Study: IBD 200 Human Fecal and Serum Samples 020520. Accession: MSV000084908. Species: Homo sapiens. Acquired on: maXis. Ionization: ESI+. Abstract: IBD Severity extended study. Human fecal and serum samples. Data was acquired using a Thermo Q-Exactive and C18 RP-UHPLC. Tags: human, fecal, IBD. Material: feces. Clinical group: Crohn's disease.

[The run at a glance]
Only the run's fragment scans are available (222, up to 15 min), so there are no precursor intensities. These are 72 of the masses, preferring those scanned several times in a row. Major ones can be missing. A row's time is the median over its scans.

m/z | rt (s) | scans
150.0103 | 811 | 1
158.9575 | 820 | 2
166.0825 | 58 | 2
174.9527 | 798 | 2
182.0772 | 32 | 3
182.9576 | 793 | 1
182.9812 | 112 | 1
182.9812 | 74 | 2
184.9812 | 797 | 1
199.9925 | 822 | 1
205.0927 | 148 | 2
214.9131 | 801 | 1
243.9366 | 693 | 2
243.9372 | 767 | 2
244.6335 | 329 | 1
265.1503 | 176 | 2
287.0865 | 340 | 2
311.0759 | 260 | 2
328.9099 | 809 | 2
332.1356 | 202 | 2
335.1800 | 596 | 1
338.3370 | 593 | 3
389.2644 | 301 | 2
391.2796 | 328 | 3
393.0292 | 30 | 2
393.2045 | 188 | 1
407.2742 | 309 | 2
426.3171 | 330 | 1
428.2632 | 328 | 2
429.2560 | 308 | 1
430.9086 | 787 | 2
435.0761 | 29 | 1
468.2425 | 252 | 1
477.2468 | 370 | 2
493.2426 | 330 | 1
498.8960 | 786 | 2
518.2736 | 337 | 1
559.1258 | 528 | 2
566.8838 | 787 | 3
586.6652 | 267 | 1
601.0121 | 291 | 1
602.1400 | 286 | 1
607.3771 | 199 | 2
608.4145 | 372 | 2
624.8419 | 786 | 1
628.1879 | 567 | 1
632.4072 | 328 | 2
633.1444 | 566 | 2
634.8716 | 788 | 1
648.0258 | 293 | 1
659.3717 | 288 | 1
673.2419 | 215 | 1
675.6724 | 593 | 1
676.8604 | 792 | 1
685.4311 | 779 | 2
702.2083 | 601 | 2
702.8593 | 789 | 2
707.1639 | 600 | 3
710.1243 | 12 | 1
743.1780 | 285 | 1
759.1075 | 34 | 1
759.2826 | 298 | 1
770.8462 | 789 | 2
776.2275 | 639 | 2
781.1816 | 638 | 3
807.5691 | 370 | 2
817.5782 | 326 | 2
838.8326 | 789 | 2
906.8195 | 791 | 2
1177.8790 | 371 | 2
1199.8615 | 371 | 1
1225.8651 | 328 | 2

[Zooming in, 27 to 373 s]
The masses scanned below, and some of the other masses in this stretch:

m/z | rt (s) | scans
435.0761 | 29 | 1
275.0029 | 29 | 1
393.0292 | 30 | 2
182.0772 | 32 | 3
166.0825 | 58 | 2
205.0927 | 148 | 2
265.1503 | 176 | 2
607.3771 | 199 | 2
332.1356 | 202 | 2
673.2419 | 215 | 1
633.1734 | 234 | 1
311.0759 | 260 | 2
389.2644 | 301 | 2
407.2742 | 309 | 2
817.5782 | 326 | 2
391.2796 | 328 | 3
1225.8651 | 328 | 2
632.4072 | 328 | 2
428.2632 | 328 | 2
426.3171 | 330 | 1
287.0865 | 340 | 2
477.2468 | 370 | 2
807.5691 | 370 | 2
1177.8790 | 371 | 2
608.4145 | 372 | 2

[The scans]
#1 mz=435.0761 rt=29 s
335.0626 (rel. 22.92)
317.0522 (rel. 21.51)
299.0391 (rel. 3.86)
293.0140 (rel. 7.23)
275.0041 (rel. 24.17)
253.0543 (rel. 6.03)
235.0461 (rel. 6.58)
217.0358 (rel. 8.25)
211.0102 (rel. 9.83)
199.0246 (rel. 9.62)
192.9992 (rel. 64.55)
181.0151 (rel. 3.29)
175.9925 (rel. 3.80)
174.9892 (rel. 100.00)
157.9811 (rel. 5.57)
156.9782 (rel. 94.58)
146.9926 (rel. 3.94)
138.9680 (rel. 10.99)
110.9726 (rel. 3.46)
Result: Likely metal adduct ion.

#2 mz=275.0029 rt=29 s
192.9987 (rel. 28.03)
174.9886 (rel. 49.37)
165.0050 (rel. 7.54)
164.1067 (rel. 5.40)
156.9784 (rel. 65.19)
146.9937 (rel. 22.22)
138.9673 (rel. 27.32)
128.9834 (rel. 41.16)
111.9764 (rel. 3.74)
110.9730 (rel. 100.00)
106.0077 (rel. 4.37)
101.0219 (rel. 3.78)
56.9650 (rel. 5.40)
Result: Likely inorganic or metal-containing ion.

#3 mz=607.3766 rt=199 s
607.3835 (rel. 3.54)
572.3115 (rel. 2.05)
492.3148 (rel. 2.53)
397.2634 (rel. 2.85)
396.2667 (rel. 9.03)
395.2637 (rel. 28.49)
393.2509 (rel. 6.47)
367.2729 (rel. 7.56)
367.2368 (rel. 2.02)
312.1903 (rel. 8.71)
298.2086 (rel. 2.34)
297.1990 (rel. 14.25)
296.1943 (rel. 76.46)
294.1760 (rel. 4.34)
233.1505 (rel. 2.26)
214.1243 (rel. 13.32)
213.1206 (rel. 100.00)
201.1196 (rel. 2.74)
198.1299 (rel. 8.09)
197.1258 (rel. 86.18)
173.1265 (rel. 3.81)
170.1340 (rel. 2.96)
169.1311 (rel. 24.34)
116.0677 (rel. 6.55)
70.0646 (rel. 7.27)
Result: Tentatively CC(C)C(NC(=O)C1CCCN1)C(=O)NC(C(=O)NC(C(=O)N1CCCC1C(=O)N1CCCC1C(=O)O)C(C)C)C(C)C or a related isomer (C30H50N6O7, [M+H]+). Likely class: Polypeptides.
Peaks: 607.3835: C30H51N6O7+ precursor | 393.2509: C20H33N4O4+ | 294.1760: C10H24N5O5+ | 197.1258: C5H17N4O4+ | 70.0646: C4H8N+

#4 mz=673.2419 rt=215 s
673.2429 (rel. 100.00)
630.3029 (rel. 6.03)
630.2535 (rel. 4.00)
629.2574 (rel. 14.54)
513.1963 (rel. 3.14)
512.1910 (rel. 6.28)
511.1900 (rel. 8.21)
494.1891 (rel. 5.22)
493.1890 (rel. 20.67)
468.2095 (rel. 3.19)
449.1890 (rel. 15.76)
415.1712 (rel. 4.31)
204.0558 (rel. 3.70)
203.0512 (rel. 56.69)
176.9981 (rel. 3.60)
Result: Tentatively CC1(C)OC2CC(=O)OCC23C1CC(=O)C1(C)C3CCC(C)(C(OC2OC(CO)C(O)C(O)C2O)c2ccoc2)C12OC2C(=O)O or a related isomer (C32H42O14, [M+Na]+). Likely class: Prenol lipids.
Peaks: 673.2429: C32H42NaO14+ precursor | 629.2574: C31H42NaO12+ (loss of CO2) | 511.1900: C26H32NaO9+

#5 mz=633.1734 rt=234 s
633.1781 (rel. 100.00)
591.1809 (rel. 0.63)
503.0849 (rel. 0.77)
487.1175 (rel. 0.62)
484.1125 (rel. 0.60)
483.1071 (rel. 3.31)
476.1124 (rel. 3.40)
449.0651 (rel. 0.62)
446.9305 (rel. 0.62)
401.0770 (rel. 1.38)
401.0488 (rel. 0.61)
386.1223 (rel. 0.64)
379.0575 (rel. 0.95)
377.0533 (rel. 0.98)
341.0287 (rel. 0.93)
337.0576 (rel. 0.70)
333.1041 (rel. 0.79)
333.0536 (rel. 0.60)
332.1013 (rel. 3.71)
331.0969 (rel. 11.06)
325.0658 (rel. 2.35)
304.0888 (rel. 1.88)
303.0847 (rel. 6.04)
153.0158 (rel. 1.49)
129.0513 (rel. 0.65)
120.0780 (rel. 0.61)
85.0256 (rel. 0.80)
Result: Likely Neohesperidin, COc1ccc(C2CC(=O)c3c(O)cc(OC4OC(CO)C(O)C(O)C4OC4OC(C)C(O)C(O)C4O)cc3O2)cc1O or a close isomer (C28H34O15, [M+Na]+). Likely class: Flavonoids.
Possible structures for C28H34O15 [M+Na]+ (probability): Neohesperidin, COc1ccc(C2CC(=O)c3c(O)cc(OC4OC(CO)C(O)C(O)C4OC4OC(C)C(O)C(O)C4O)cc3O2)cc1O (0.09) | Hesperidin, COc1ccc(C2CC(=O)c3c(O)cc(OC4OC(COC5OC(C)C(O)C(O)C5O)C(O)C(O)C4O)cc3O2)cc1O (0.06) | COc1cc(C2CC(=O)c3c(O)cc(OC4OC(CO)C(O)C(O)C4OC4OC(C)C(O)C(O)C4O)cc3O2)ccc1O (0.06) | COc1ccc(C=CC(=O)c2c(O)cc(OC3OC(CO)C(O)C(O)C3OC3OC(C)C(O)C(O)C3O)cc2O)cc1O (0.06) | Clematin, COc1cc(C2CC(=O)c3c(O)cc(OC4OC(COC5OC(C)C(O)C(O)C5O)C(O)C(O)C4O)cc3O2)ccc1O (0.04) | other (0.69)
Peaks: 633.1781: C28H34NaO15+ precursor | 503.0849: C21H20NaO13+ | 487.1175: C22H24NaO11+ | 449.0651: C18H18NaO12+ | 153.0158: C5H6NaO4+ | 129.0513: C4H10NaO3+ | 85.0256: C2H6NaO2+

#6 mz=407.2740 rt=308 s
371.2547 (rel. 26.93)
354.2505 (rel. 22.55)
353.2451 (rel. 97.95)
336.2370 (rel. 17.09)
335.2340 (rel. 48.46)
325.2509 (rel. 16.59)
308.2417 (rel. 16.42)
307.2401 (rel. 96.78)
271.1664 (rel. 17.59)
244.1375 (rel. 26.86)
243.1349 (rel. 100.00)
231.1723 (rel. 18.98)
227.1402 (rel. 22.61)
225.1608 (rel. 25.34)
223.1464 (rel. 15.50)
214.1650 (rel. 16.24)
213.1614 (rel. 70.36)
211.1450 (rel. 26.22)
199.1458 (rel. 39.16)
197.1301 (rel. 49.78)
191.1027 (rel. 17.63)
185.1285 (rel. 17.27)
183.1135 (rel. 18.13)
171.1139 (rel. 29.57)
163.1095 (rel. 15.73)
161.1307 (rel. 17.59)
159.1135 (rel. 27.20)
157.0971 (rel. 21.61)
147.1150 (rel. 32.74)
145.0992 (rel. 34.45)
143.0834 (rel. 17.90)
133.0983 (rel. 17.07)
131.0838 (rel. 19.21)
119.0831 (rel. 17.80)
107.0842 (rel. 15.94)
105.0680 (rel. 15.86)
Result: Tentatively 3-alpha-7-beta-12-keto, CC(CCC(=O)O)C1CCC2C3C(O)CC4CC(O)CCC4(C)C3CC(=O)C12C (C24H38O5, [M+H]+). Likely class: Steroids and steroid derivatives.
Possible structures for C24H38O5 [M+H]+ (probability): 3-alpha-7-beta-12-keto, CC(CCC(=O)O)C1CCC2C3C(O)CC4CC(O)CCC4(C)C3CC(=O)C12C (0.66) | CC(CCC(=O)O)C1CC(=O)C2C3CCC4CC(O)CCC4(C)C3CC(O)C12C (0.05) | other (0.29)
Peaks: 371.2547: C24H35O3+ (loss of 2 H2O) | 353.2451: C24H33O2+ (loss of 3 H2O) | 335.2340: C24H31O+ | 325.2509: C23H33O+ | 307.2401: C23H31+ | 231.1723: C16H23O+ | 223.1464: C17H19+ | 213.1614: C16H21+ | 199.1458: C15H19+ | 197.1301: C15H17+ | 161.1307: C12H17+ | 147.1150: C11H15+ | 145.0992: C11H13+ | 131.0838: C10H11+ | 107.0842: C8H11+ | 105.0680: C8H9+

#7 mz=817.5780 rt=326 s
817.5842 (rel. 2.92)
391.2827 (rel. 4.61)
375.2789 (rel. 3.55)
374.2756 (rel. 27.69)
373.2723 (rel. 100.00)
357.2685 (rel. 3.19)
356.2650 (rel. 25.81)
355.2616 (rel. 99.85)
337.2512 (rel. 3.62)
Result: Best ion formula, uncertain: C48H81O10+. This scan alone may not settle the call.
Peaks: 817.5842: C48H81O10+ precursor | 391.2827: C24H39O4+ | 373.2723: C24H37O3+ | 355.2616: C24H35O2+

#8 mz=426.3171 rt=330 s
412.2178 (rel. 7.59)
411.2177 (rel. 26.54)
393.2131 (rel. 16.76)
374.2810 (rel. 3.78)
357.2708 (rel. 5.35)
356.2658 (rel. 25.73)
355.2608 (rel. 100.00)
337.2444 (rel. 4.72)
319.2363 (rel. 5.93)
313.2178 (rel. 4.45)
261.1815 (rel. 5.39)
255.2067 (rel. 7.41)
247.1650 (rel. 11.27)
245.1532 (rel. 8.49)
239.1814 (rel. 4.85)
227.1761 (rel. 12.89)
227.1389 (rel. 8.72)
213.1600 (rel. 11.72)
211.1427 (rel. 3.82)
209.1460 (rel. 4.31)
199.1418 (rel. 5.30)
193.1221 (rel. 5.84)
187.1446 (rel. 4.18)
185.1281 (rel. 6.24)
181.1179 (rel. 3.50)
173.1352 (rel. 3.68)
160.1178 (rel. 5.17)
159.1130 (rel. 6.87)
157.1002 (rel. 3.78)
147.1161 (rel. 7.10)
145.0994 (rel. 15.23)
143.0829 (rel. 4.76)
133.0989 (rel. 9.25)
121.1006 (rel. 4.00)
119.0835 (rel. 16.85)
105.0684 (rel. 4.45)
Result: cholic acid, CC(CCC(=O)O)C1CCC2C3C(O)CC4CC(O)CCC4(C)C3CC(O)C12C or a close isomer (C24H40O5, [M+NH4]+). Much of the strong signal is not assigned to this ion.

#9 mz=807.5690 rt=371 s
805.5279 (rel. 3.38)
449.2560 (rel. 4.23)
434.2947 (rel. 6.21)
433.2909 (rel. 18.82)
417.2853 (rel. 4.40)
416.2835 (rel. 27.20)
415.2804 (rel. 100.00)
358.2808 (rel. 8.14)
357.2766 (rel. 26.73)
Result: Best ion formula, uncertain: C48H80NaO8+. This scan alone may not settle the call.

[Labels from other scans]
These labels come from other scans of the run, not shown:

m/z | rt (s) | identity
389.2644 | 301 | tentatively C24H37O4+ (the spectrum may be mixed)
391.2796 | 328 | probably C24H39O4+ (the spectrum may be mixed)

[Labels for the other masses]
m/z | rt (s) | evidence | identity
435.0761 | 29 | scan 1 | probably a metal adduct ion
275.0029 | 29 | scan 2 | probably an inorganic or metal-containing ion
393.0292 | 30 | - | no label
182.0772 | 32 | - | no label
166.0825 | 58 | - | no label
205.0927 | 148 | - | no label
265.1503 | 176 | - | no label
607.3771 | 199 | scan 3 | tentatively CC(C)C(NC(=O)C1CCCN1)C(=O)NC(C(=O)NC(C(=O)N1CCCC1C(=O)N1CCCC1C(=O)O)C(C)C)C(C)C or an isomer, C30H50N6O7 [M+H]+
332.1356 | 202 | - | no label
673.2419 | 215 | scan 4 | tentatively CC1(C)OC2CC(=O)OCC23C1CC(=O)C1(C)C3CCC(C)(C(OC2OC(CO)C(O)C(O)C2O)c2ccoc2)C12OC2C(=O)O or an isomer, C32H42O14 [M+Na]+
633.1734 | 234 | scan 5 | likely Neohesperidin or an isomer, C28H34O15 [M+Na]+
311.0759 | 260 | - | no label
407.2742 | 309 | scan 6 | tentatively 3-alpha-7-beta-12-keto, C24H38O5 [M+H]+
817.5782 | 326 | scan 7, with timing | probably [2M+H]+ of the molecule that gives 426.3171 (likely cholic acid or an isomer)
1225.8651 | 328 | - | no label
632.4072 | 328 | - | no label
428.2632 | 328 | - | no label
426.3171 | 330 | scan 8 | likely cholic acid or an isomer, C24H40O5 [M+NH4]+ (the spectrum may be mixed)
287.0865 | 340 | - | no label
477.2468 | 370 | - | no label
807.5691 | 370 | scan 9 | tentatively C48H80NaO8+
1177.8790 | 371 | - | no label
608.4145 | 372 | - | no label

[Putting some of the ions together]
- At 330 s, 2 masses probably come from one molecule, likely cholic acid or an isomer (C24H40O5): 426.3171 [M+NH4]+ and 817.5782 [2M+H]+.